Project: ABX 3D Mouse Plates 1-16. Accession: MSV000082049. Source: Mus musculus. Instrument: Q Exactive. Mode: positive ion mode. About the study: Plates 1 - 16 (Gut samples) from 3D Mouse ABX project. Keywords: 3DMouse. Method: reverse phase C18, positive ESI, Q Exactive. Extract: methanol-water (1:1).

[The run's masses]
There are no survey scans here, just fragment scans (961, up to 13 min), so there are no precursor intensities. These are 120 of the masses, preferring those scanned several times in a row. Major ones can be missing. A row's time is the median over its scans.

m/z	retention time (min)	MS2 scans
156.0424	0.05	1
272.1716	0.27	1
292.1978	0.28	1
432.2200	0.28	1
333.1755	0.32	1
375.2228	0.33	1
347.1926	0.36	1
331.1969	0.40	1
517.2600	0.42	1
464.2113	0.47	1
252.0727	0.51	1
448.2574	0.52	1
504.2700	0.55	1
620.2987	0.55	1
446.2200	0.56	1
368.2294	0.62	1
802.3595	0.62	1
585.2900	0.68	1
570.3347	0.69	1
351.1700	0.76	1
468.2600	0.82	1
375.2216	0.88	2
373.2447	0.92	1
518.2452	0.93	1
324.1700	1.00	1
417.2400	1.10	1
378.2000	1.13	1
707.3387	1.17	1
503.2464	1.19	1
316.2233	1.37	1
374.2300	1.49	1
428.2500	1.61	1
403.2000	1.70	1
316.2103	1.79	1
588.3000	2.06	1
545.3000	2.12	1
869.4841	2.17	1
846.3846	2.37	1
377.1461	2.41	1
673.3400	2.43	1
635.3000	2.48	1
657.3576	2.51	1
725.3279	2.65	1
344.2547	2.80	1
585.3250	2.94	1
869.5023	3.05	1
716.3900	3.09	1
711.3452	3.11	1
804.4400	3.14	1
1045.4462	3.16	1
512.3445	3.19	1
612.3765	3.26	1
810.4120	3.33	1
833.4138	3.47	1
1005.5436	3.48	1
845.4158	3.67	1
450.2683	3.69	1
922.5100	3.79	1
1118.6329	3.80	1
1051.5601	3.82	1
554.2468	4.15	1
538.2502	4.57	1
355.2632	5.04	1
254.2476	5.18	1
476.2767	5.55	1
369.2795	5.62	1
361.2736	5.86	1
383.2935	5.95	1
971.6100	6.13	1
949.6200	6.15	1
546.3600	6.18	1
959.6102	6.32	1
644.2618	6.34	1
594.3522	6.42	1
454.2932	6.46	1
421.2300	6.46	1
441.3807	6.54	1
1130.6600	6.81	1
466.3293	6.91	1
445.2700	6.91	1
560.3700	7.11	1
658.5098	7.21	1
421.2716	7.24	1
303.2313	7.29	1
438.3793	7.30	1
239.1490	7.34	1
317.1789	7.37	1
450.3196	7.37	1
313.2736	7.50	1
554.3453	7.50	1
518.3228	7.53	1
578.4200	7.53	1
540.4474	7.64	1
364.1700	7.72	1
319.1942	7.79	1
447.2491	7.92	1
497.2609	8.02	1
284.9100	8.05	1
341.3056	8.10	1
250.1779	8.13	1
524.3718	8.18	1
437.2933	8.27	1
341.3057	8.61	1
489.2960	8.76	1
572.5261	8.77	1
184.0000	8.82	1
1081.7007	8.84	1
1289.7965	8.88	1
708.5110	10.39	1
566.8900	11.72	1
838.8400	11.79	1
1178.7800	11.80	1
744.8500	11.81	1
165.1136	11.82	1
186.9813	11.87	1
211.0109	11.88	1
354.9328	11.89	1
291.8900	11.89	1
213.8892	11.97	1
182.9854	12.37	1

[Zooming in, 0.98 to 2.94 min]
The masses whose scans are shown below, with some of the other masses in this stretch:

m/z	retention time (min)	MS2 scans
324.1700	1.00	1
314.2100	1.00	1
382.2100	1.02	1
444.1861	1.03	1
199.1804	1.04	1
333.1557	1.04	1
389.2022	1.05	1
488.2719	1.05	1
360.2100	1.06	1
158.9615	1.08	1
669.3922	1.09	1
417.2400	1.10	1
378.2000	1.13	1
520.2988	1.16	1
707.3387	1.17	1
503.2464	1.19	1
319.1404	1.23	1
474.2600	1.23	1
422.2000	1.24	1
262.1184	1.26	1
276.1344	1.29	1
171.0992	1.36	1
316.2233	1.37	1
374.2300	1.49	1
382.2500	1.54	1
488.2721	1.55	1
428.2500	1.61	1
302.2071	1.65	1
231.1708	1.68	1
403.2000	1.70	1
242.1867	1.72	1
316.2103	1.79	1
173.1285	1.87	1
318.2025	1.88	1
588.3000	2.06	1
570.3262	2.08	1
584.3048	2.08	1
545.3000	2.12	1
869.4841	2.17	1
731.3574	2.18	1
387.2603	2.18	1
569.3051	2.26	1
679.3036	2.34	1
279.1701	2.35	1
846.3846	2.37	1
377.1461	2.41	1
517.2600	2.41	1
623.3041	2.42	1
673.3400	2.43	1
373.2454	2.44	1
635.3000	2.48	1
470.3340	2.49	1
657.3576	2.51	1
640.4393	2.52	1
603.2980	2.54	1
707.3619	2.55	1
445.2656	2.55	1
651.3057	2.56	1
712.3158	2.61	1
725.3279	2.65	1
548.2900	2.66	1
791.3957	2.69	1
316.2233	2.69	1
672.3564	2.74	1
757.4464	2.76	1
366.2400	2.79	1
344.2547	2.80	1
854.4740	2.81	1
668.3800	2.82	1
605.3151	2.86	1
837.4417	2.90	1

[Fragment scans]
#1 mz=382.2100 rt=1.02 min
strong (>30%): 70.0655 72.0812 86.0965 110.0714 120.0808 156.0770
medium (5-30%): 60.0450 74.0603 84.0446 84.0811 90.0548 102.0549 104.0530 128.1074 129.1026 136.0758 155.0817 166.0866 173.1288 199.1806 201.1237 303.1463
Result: Best ion formula, uncertain: C17H28N5O5+. This ion alone may not settle the call.
Assigned peaks: 60.0450 C2H6NO+ | 70.0655 C4H8N+ | 72.0812 C4H10N+ | 74.0603 C3H8NO+ | 84.0446 C4H6NO+ | 84.0811 C5H10N+ | 86.0965 C5H12N+ | 90.0548 C3H8NO2+ | 102.0549 C4H8NO2+ | 110.0714 C5H8N3+ | 120.0808 C8H10N+ | 128.1074 C7H14NO+ | 136.0758 C8H10NO+ | 155.0817 C7H11N2O2+ | 156.0770 C6H10N3O2+ | 166.0866 C9H12NO2+ | 173.1288 C8H17N2O2+ | 199.1806 C11H23N2O+ (C6H5N3O4 lost) | 201.1237 C9H17N2O3+ (C8H11N3O2 lost) | 303.1463 C15H19N4O3+

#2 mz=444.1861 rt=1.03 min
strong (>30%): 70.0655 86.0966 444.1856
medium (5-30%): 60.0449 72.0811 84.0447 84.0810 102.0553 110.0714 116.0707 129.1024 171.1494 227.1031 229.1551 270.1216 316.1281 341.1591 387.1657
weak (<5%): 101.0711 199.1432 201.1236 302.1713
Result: C19H27N5NaO6+; most likely C19H27N5O6 as [M+Na]+. No structure assigned. Class: Polypeptides.
Assigned peaks: 60.0449 C2H6NO+ | 70.0655 C4H8N+ | 72.0811 C4H10N+ | 84.0447 C4H6NO+ | 84.0810 C5H10N+ | 86.0966 C5H12N+ | 101.0711 C4H9N2O+ | 102.0553 C4H8NO2+ | 110.0714 C5H8N3+ | 116.0707 C5H10NO2+ | 171.1494 C9H19N2O+ | 201.1236 C9H17N2O3+ | 227.1031 C10H15N2O4+ | 229.1551 C11H21N2O3+ | 270.1216 C13H17N3NaO2+ (C6H10N2O4 lost) | 302.1713 C13H24N3O5+ (C6H3N2NaO lost) | 316.1281 C14H19N3NaO4+ (C5H8N2O2 lost) | 341.1591 C16H22N4NaO3+ (C3H5NO3 lost) | 444.1856 C19H27N5NaO6+ (precursor)

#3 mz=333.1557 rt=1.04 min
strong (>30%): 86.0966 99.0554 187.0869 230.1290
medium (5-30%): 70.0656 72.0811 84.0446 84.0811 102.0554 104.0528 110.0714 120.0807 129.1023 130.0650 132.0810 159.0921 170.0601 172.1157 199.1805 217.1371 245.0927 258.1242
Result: Likely CC(N)C(=O)NC(Cc1c[nH]c2ccccc12)C(=O)NCC(=O)O or a close isomer (C16H20N4O4, [M+H]+). Class: Polypeptides.
Assigned peaks: 70.0656 C4H8N+ | 72.0811 C4H10N+ | 84.0446 C4H6NO+ | 84.0811 C5H10N+ | 86.0966 C5H12N+ | 99.0554 C4H7N2O+ | 102.0554 C4H8NO2+ | 110.0714 C5H8N3+ | 120.0807 C8H10N+ | 130.0650 C9H8N+ | 132.0810 C9H10N+ | 159.0921 C10H11N2+ (C6H10N2O4 lost) | 170.0601 C11H8NO+ (C5H13N3O3 lost) | 187.0869 C11H11N2O+ (C5H10N2O3 lost) | 230.1290 C13H16N3O+ (C3H5NO3 lost) | 245.0927 C13H13N2O3+ (C3H8N2O lost) | 258.1242 C14H16N3O2+ (C2H5NO2 lost)

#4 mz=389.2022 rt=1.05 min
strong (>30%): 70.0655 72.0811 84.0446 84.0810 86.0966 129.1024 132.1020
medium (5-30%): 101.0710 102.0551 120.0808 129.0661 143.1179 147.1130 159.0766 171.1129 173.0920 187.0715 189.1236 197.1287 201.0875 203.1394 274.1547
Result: C16H29N4O7+; most likely C16H28N4O7 as [M+H]+. No structure assigned. This scan alone may not settle the call.
Assigned peaks: 70.0655 C4H8N+ | 72.0811 C4H10N+ | 84.0446 C4H6NO+ | 84.0810 C5H10N+ | 86.0966 C5H12N+ | 101.0710 C4H9N2O+ | 102.0551 C4H8NO2+ | 120.0808 C8H10N+ | 129.0661 C5H9N2O2+ | 132.1020 C6H14NO2+ | 143.1179 C7H15N2O+ | 147.1130 C6H15N2O2+ | 159.0766 C6H11N2O3+ | 171.1129 C8H15N2O2+ | 173.0920 C7H13N2O3+ | 187.0715 C7H11N2O4+ | 189.1236 C8H17N2O3+ | 197.1287 C10H17N2O2+ (C6H12N2O5 lost) | 201.0875 C8H13N2O4+ (C8H16N2O3 lost) | 203.1394 C9H19N2O3+ (C7H10N2O4 lost) | 274.1547 C15H20N3O2+

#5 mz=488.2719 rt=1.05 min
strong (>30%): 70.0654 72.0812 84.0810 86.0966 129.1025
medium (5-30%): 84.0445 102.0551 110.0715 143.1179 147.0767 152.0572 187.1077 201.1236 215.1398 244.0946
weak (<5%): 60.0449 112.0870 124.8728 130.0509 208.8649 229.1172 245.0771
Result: Best ion formula, uncertain: C21H38N5O8+.
Assigned peaks: 60.0449 C2H6NO+ | 70.0654 C4H8N+ | 72.0812 C4H10N+ | 84.0445 C4H6NO+ | 84.0810 C5H10N+ | 86.0966 C5H12N+ | 102.0551 C4H8NO2+ | 110.0715 C5H8N3+ | 112.0870 C5H10N3+ | 130.0509 C5H8NO3+ | 143.1179 C7H15N2O+ | 147.0767 C5H11N2O3+ | 152.0572 C5H6N5O+ | 187.1077 C8H15N2O3+ | 201.1236 C9H17N2O3+ | 215.1398 C10H19N2O3+ | 245.0771 C9H13N2O6+

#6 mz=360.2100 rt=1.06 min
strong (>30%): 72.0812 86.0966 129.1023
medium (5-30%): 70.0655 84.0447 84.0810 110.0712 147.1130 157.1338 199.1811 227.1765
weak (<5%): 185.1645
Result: Fragments with one fitting formula: 157.1338 C8H17N2O+, 147.1130 C6H15N2O2+, 110.0712 C5H8N3+, 86.0966 C5H12N+, 84.0810 C5H10N+, 84.0447 C4H6NO+, 72.0812 C4H10N+, 70.0655 C4H8N+. Candidate ion formulas, none certain: C20H30N3OS+ 0.16. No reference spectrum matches.

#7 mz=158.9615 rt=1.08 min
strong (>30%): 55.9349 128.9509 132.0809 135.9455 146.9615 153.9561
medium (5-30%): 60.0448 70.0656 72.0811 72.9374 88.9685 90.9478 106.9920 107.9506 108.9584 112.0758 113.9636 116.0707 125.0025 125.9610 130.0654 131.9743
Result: Reads as salt cluster ion.

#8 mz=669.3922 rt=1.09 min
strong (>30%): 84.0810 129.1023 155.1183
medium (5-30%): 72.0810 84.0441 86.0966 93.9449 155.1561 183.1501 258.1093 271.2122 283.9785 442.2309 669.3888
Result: Fragments with one fitting formula: 155.1183 C8H15N2O+, 86.0966 C5H12N+, 84.0810 C5H10N+, 84.0441 C4H6NO+, 72.0810 C4H10N+. No confident formula. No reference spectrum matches.

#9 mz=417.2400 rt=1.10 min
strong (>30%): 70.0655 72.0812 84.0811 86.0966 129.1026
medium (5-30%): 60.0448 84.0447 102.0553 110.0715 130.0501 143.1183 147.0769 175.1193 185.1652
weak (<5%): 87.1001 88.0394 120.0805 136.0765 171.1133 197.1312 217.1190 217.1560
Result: Fragments with one fitting formula: 147.0769 C5H11N2O3+, 143.1183 C7H15N2O+, 130.0501 C5H8NO3+, 110.0715 C5H8N3+, 102.0553 C4H8NO2+, 86.0966 C5H12N+, 84.0811 C5H10N+, 84.0447 C4H6NO+, 72.0812 C4H10N+, 70.0655 C4H8N+, 60.0448 C2H6NO+. Candidate ion formulas, none certain: C23H33N2O5+ 0.14. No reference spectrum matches.

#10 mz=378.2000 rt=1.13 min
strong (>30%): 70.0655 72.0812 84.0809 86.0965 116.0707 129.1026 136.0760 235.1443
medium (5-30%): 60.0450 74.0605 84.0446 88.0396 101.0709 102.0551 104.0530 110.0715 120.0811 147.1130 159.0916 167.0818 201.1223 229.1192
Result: Best ion formula, uncertain: C17H29N3NaO5+. This ion alone may not settle the call.
Assigned peaks: 60.0450 C2H6NO+ | 70.0655 C4H8N+ | 72.0812 C4H10N+ | 74.0605 C3H8NO+ | 84.0446 C4H6NO+ | 84.0809 C5H10N+ | 86.0965 C5H12N+ | 88.0396 C3H6NO2+ | 101.0709 C4H9N2O+ | 102.0551 C4H8NO2+ | 110.0715 C5H8N3+ | 116.0707 C5H10NO2+ | 120.0811 C8H10N+ | 136.0760 C8H10NO+ | 147.1130 C6H15N2O2+ | 159.0916 C10H11N2+ | 167.0818 C8H11N2O2+ | 235.1443 C13H19N2O2+ (C4H10NNaO3 lost)

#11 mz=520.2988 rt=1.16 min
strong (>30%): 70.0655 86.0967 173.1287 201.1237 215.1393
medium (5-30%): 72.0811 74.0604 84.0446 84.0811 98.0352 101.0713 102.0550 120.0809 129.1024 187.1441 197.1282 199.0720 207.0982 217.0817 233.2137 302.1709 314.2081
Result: C22H42N5O9+; most likely C22H41N5O9 as [M+H]+. No structure assigned.
Assigned peaks: 70.0655 C4H8N+ | 72.0811 C4H10N+ | 74.0604 C3H8NO+ | 84.0446 C4H6NO+ | 84.0811 C5H10N+ | 86.0967 C5H12N+ | 98.0352 C3H4N3O+ | 101.0713 C4H9N2O+ | 102.0550 C4H8NO2+ | 120.0809 C8H10N+ | 173.1287 C8H17N2O2+ | 187.1441 C9H19N2O2+ | 197.1282 C10H17N2O2+ | 199.0720 C8H11N2O4+ | 201.1237 C9H17N2O3+ | 207.0982 C7H15N2O5+ | 215.1393 C10H19N2O3+ | 217.0817 C8H13N2O5+ | 302.1709 C13H24N3O5+ | 314.2081 C15H28N3O4+

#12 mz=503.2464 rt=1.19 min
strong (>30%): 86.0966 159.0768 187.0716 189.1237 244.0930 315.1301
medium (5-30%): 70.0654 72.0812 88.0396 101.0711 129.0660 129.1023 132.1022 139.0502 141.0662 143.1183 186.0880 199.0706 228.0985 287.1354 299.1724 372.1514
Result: C20H35N6O9+; most likely C20H34N6O9 as [M+H]+. No structure assigned.
Assigned peaks: 70.0654 C4H8N+ | 72.0812 C4H10N+ | 86.0966 C5H12N+ | 88.0396 C3H6NO2+ | 101.0711 C4H9N2O+ | 129.0660 C5H9N2O2+ | 132.1022 C6H14NO2+ | 139.0502 C6H7N2O2+ | 141.0662 C6H9N2O2+ | 143.1183 C7H15N2O+ | 159.0768 C6H11N2O3+ | 186.0880 C7H12N3O3+ | 187.0716 C7H11N2O4+ | 189.1237 C8H17N2O3+ | 228.0985 C9H14N3O4+ | 244.0930 C9H14N3O5+ | 299.1724 C13H23N4O4+ | 315.1301 C12H19N4O6+ (C8H16N2O3 lost) | 372.1514 C14H22N5O7+ (C6H13NO2 lost)

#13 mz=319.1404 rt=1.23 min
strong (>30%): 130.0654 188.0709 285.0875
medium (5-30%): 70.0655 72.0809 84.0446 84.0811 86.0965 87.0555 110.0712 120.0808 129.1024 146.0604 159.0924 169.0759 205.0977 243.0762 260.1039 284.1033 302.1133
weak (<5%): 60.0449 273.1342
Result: Likely Asn-Trp, NC(=O)CC(N)C(=O)NC(Cc1c[nH]c2ccccc12)C(=O)O or a close isomer (C15H18N4O4, [M+H]+). Class: Carboxylic acids and derivatives.
Assigned peaks: 60.0449 C2H6NO+ | 70.0655 C4H8N+ | 72.0809 C4H10N+ | 84.0446 C4H6NO+ | 84.0811 C5H10N+ | 86.0965 C5H12N+ | 87.0555 C3H7N2O+ | 110.0712 C5H8N3+ | 120.0808 C8H10N+ (C7H9N3O4 lost) | 130.0654 C9H8N+ (C6H11N3O4 lost) | 146.0604 C9H8NO+ (C6H11N3O3 lost) | 159.0924 C10H11N2+ (C5H8N2O4 lost) | 169.0759 C11H9N2+ (C4H10N2O4 lost) | 188.0709 C11H10NO2+ (C4H9N3O2 lost) | 205.0977 C11H13N2O2+ (C4H6N2O2 lost) | 243.0762 C13H11N2O3+ (C2H8N2O lost) | 260.1039 C13H14N3O3+ (C2H5NO lost) | 273.1342 C14H17N4O2+ (CH2O2 lost) | 284.1033 C15H14N3O3+ (H2O + NH3 lost) | 302.1133 C15H16N3O4+ (NH3 lost)

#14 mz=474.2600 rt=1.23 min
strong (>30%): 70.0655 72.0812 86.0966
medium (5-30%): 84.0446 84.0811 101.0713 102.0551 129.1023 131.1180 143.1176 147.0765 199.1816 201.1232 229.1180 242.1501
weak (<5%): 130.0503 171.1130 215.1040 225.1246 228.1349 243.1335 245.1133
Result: Fragments with one fitting formula: 147.0765 C5H11N2O3+, 131.1180 C6H15N2O+, 102.0551 C4H8NO2+, 101.0713 C4H9N2O+, 86.0966 C5H12N+, 84.0811 C5H10N+, 84.0446 C4H6NO+, 72.0812 C4H10N+, 70.0655 C4H8N+. Candidate ion formulas, none certain: C25H36N3O6+ 0.42. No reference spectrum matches.

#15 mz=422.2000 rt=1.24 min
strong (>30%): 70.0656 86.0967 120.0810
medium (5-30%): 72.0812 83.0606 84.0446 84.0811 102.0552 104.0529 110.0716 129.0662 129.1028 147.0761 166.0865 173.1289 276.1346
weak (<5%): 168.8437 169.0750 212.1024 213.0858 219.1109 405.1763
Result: Fragments with one fitting formula: 173.1289 C8H17N2O2+, 147.0761 C5H11N2O3+, 129.0662 C5H9N2O2+, 120.0810 C8H10N+, 102.0552 C4H8NO2+, 86.0967 C5H12N+, 84.0811 C5H10N+, 84.0446 C4H6NO+, 83.0606 C4H7N2+, 72.0812 C4H10N+, 70.0656 C4H8N+. Candidate ion formulas, none certain: C14H28N7O8+ 0.15. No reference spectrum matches.

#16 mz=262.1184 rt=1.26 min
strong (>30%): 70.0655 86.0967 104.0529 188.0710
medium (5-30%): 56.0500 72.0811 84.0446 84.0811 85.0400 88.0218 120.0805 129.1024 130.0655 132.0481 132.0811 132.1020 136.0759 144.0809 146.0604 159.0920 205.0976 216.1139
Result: Likely Glycyl-tryptophan, NCC(=O)NC(Cc1c[nH]c2ccccc12)C(=O)O or a close isomer (C13H15N3O3, [M+H]+). Class: Carboxylic acids and derivatives.
Assigned peaks: 56.0500 C3H6N+ | 70.0655 C4H8N+ (C9H8N2O3 lost) | 72.0811 C4H10N+ (C9H6N2O3 lost) | 84.0446 C4H6NO+ (C9H10N2O2 lost) | 84.0811 C5H10N+ (C8H6N2O3 lost) | 85.0400 C3H5N2O+ (C10H11NO2 lost) | 86.0967 C5H12N+ (C8H4N2O3 lost) | 120.0805 C8H10N+ (C5H6N2O3 lost) | 130.0655 C9H8N+ (C4H8N2O3 lost) | 132.0811 C9H10N+ (C4H6N2O3 lost) | 136.0759 C8H10NO+ (C5H6N2O2 lost) | 144.0809 C10H10N+ (C3H6N2O3 lost) | 146.0604 C9H8NO+ (C4H8N2O2 lost) | 159.0920 C10H11N2+ (C3H5NO3 lost) | 188.0710 C11H10NO2+ (C2H6N2O lost) | 205.0976 C11H13N2O2+ (C2H3NO lost) | 216.1139 C12H14N3O+ (CH2O2 lost)

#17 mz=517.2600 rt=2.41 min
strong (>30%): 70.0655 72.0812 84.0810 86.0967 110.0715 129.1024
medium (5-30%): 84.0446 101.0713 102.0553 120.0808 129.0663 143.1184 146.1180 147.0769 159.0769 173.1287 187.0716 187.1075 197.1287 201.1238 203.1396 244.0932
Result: Fragments with one fitting formula: 173.1287 C8H17N2O2+, 159.0769 C6H11N2O3+, 147.0769 C5H11N2O3+, 146.1180 C7H16NO2+, 143.1184 C7H15N2O+, 129.0663 C5H9N2O2+, 120.0808 C8H10N+, 110.0715 C5H8N3+, 102.0553 C4H8NO2+, 101.0713 C4H9N2O+, 86.0967 C5H12N+, 84.0810 C5H10N+, 84.0446 C4H6NO+, 72.0812 C4H10N+, 70.0655 C4H8N+. No confident formula. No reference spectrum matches.

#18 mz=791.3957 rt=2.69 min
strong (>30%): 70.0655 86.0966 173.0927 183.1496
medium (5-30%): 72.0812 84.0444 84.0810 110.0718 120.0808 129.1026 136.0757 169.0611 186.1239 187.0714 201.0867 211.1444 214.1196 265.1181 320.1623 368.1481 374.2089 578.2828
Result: C36H55N8O12+; most likely C36H54N8O12 as [M+H]+. No structure assigned. Class: Polypeptides.
Assigned peaks: 70.0655 C4H8N+ | 72.0812 C4H10N+ | 84.0444 C4H6NO+ | 84.0810 C5H10N+ | 86.0966 C5H12N+ | 110.0718 C5H8N3+ | 120.0808 C8H10N+ | 136.0757 C8H10NO+ | 169.0611 C7H9N2O3+ | 173.0927 C7H13N2O3+ | 183.1496 C10H19N2O+ | 186.1239 C8H16N3O2+ | 187.0714 C7H11N2O4+ | 201.0867 C8H13N2O4+ | 211.1444 C11H19N2O2+ | 214.1196 C9H16N3O3+ | 265.1181 C13H17N2O4+ | 578.2828 C27H40N5O9+

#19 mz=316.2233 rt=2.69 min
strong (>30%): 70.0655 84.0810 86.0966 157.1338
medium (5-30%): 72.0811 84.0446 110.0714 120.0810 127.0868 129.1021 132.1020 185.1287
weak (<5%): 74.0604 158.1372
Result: [M+H]+ of C15H29N3O4; a weak lead is Ala-Leu-Ile, CCC(C)C(NC(=O)C(CC(C)C)NC(=O)C(C)N)C(=O)O or something close to it.
Assigned peaks: 70.0655 C4H8N+ | 72.0811 C4H10N+ | 84.0446 C4H6NO+ | 84.0810 C5H10N+ | 86.0966 C5H12N+ | 110.0714 C5H8N3+ | 120.0810 C8H10N+ | 127.0868 C6H11N2O+ (C9H19NO3 lost) | 132.1020 C6H14NO2+ (C9H16N2O2 lost) | 157.1338 C8H17N2O+ (C7H13NO3 lost) | 185.1287 C9H17N2O2+ (C6H13NO2 lost)

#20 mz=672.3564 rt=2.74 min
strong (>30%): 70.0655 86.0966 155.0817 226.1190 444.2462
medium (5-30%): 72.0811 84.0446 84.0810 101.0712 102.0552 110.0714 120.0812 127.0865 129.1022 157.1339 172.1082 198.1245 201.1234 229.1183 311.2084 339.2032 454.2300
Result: Best ion formula, uncertain: C29H50N7O11+.
Assigned peaks: 70.0655 C4H8N+ | 72.0811 C4H10N+ | 84.0446 C4H6NO+ | 84.0810 C5H10N+ | 86.0966 C5H12N+ | 101.0712 C4H9N2O+ | 102.0552 C4H8NO2+ | 110.0714 C5H8N3+ | 120.0812 C8H10N+ | 127.0865 C6H11N2O+ | 155.0817 C7H11N2O2+ | 157.1339 C8H17N2O+ | 172.1082 C7H14N3O2+ | 198.1245 C9H16N3O2+ | 201.1234 C9H17N2O3+ | 226.1190 C10H16N3O3+ | 229.1183 C10H17N2O4+

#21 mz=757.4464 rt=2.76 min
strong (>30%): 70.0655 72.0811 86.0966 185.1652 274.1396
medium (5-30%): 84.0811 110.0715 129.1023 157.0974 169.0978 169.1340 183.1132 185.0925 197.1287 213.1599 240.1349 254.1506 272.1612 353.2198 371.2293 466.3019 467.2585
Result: Best ion formula, uncertain: C34H61N8O11+.
Assigned peaks: 70.0655 C4H8N+ | 72.0811 C4H10N+ | 84.0811 C5H10N+ | 86.0966 C5H12N+ | 110.0715 C5H8N3+ | 157.0974 C7H13N2O2+ | 169.0978 C8H13N2O2+ | 169.1340 C9H17N2O+ | 183.1132 C9H15N2O2+ | 185.0925 C8H13N2O3+ | 185.1652 C10H21N2O+ | 197.1287 C10H17N2O2+ | 213.1599 C11H21N2O2+ | 240.1349 C11H18N3O3+ | 254.1506 C12H20N3O3+ | 274.1396 C11H20N3O5+

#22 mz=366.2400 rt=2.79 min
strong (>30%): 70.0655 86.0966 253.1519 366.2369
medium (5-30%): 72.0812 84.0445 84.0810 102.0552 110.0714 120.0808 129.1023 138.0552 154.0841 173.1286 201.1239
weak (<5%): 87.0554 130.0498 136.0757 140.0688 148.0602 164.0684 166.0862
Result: Fragments with one fitting formula: 138.0552 C7H8NO2+, 130.0498 C5H8NO3+, 120.0808 C8H10N+, 110.0714 C5H8N3+, 102.0552 C4H8NO2+, 87.0554 C3H7N2O+, 86.0966 C5H12N+, 84.0810 C5H10N+, 84.0445 C4H6NO+, 72.0812 C4H10N+, 70.0655 C4H8N+. No confident formula. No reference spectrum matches.

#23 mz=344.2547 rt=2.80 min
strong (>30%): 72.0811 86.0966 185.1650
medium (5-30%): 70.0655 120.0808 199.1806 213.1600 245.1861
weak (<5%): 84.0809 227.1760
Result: C17H34N3O4+; most likely C17H33N3O4 as [M+H]+. No structure assigned. Class: Polypeptides.
Structure candidates for C17H33N3O4 [M+H]+, most likely first: Val-Ile-Ile, CCC(C)C(NC(=O)C(NC(=O)C(N)C(C)C)C(C)CC)C(=O)O: 0.06 | Val-Ile-Leu, CCC(C)C(NC(=O)C(N)C(C)C)C(=O)NC(CC(C)C)C(=O)O: 0.04 | Val-Leu-Ile, CCC(C)C(NC(=O)C(CC(C)C)NC(=O)C(N)C(C)C)C(=O)O: 0.03 | other: 0.87
Assigned peaks: 70.0655 C4H8N+ | 72.0811 C4H10N+ | 86.0966 C5H12N+ | 120.0808 C8H10N+ | 185.1650 C10H21N2O+ (C7H13NO3 lost) | 199.1806 C11H23N2O+ (C6H11NO3 lost) | 213.1600 C11H21N2O2+ (C6H13NO2 lost) | 245.1861 C12H25N2O3+ (C5H9NO lost)

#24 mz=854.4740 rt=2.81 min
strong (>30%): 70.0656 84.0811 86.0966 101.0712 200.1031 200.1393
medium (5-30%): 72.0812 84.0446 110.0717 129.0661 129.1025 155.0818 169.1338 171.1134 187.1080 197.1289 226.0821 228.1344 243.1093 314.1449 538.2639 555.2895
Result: C37H64N11O12+; most likely C37H63N11O12 as [M+H]+. No structure assigned.
Assigned peaks: 70.0656 C4H8N+ | 72.0812 C4H10N+ | 84.0446 C4H6NO+ | 84.0811 C5H10N+ | 86.0966 C5H12N+ | 101.0712 C4H9N2O+ | 110.0717 C5H8N3+ | 129.0661 C5H9N2O2+ | 155.0818 C7H11N2O2+ | 169.1338 C9H17N2O+ | 171.1134 C8H15N2O2+ | 187.1080 C8H15N2O3+ | 197.1289 C10H17N2O2+ | 200.1031 C8H14N3O3+ | 200.1393 C9H18N3O2+ | 226.0821 C9H12N3O4+ | 228.1344 C10H18N3O3+

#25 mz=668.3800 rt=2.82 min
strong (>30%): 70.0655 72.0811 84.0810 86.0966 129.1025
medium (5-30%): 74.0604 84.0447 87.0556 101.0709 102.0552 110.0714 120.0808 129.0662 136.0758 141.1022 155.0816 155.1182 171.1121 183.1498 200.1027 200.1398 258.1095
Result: Fragments with one fitting formula: 155.1182 C8H15N2O+, 155.0816 C7H11N2O2+, 136.0758 C8H10NO+, 129.0662 C5H9N2O2+, 120.0808 C8H10N+, 110.0714 C5H8N3+, 102.0552 C4H8NO2+, 101.0709 C4H9N2O+, 87.0556 C3H7N2O+, 86.0966 C5H12N+, 84.0810 C5H10N+, 84.0447 C4H6NO+, 74.0604 C3H8NO+, 72.0811 C4H10N+, 70.0655 C4H8N+. No confident formula. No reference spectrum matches.

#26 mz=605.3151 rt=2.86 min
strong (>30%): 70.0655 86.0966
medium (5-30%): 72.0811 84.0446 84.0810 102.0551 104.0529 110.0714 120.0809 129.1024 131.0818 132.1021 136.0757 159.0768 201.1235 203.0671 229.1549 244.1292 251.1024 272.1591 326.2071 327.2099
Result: C25H45N6O11+; most likely C25H44N6O11 as [M+H]+. No structure assigned.
Assigned peaks: 70.0655 C4H8N+ | 72.0811 C4H10N+ | 84.0446 C4H6NO+ | 84.0810 C5H10N+ | 86.0966 C5H12N+ | 102.0551 C4H8NO2+ | 110.0714 C5H8N3+ | 120.0809 C8H10N+ | 131.0818 C5H11N2O2+ | 132.1021 C6H14NO2+ | 136.0757 C8H10NO+ | 159.0768 C6H11N2O3+ | 201.1235 C9H17N2O3+ | 229.1549 C11H21N2O3+ | 244.1292 C10H18N3O4+ | 251.1024 C12H15N2O4+ | 326.2071 C16H28N3O4+

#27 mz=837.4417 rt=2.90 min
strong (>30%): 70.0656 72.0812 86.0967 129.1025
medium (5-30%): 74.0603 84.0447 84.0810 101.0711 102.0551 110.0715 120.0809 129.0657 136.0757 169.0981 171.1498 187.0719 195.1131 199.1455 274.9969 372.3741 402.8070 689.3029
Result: Fragments with one fitting formula: 171.1498 C9H19N2O+, 129.0657 C5H9N2O2+, 120.0809 C8H10N+, 110.0715 C5H8N3+, 102.0551 C4H8NO2+, 101.0711 C4H9N2O+, 86.0967 C5H12N+, 84.0810 C5H10N+, 84.0447 C4H6NO+, 74.0603 C3H8NO+, 72.0812 C4H10N+, 70.0656 C4H8N+. No confident formula. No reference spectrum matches.

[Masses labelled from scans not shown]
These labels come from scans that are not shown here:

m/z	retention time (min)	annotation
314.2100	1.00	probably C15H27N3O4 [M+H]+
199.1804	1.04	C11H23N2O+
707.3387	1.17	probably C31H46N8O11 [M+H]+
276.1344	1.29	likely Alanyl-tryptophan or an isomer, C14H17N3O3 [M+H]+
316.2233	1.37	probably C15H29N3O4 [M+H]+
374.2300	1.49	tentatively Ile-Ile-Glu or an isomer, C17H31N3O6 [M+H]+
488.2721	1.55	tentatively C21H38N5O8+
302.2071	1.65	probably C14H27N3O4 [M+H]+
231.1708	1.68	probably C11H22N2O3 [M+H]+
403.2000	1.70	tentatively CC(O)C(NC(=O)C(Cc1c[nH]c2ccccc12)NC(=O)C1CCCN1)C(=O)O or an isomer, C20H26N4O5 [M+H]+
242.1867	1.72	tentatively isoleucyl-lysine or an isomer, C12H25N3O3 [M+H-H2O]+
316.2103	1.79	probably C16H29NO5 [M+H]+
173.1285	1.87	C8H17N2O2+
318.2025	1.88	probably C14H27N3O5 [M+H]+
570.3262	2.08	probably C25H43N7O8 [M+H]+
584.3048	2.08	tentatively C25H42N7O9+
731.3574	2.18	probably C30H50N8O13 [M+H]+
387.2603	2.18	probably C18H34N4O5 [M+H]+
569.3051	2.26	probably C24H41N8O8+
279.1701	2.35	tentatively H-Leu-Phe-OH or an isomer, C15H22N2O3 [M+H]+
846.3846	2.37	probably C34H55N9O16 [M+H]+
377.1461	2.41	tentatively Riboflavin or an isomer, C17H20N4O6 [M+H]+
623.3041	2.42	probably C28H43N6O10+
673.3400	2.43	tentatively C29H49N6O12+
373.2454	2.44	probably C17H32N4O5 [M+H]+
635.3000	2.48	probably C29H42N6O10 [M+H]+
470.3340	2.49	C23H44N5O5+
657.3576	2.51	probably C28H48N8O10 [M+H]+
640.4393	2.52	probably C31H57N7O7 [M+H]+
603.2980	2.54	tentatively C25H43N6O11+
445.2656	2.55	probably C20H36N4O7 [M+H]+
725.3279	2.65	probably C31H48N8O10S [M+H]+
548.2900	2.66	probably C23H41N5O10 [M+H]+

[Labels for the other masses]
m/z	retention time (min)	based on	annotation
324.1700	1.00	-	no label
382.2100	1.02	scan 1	tentatively C17H28N5O5+
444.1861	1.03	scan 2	probably C19H27N5O6 [M+Na]+
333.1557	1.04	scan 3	likely CC(N)C(=O)NC(Cc1c[nH]c2ccccc12)C(=O)NCC(=O)O or an isomer, C16H20N4O4 [M+H]+
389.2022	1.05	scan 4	probably C16H28N4O7 [M+H]+
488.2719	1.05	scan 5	tentatively C21H38N5O8+
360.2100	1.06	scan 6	no label
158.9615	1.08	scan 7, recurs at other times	probably a salt cluster ion (perhaps background, or a peak's tail)
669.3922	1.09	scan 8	no label
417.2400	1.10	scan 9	no label
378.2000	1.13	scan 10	tentatively C17H29N3NaO5+
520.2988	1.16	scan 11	probably C22H41N5O9 [M+H]+
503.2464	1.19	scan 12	probably C20H34N6O9 [M+H]+
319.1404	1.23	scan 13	likely Asn-Trp or an isomer, C15H18N4O4 [M+H]+
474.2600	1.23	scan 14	no label
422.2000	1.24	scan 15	no label
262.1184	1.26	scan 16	likely Glycyl-tryptophan or an isomer, C13H15N3O3 [M+H]+
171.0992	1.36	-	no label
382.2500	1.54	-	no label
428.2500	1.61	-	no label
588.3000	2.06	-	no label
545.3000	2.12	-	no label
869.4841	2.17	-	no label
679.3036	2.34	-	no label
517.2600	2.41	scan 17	no label
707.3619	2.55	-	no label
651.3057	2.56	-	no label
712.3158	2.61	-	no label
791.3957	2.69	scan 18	probably C36H54N8O12 [M+H]+
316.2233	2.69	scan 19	tentatively Ala-Leu-Ile or an isomer, C15H29N3O4 [M+H]+
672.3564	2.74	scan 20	tentatively C29H50N7O11+
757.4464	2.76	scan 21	tentatively C34H61N8O11+
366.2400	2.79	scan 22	no label
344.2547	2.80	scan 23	probably C17H33N3O4 [M+H]+
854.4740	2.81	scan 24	probably C37H63N11O12 [M+H]+
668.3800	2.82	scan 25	no label
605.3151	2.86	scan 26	probably C25H44N6O11 [M+H]+
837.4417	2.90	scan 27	no label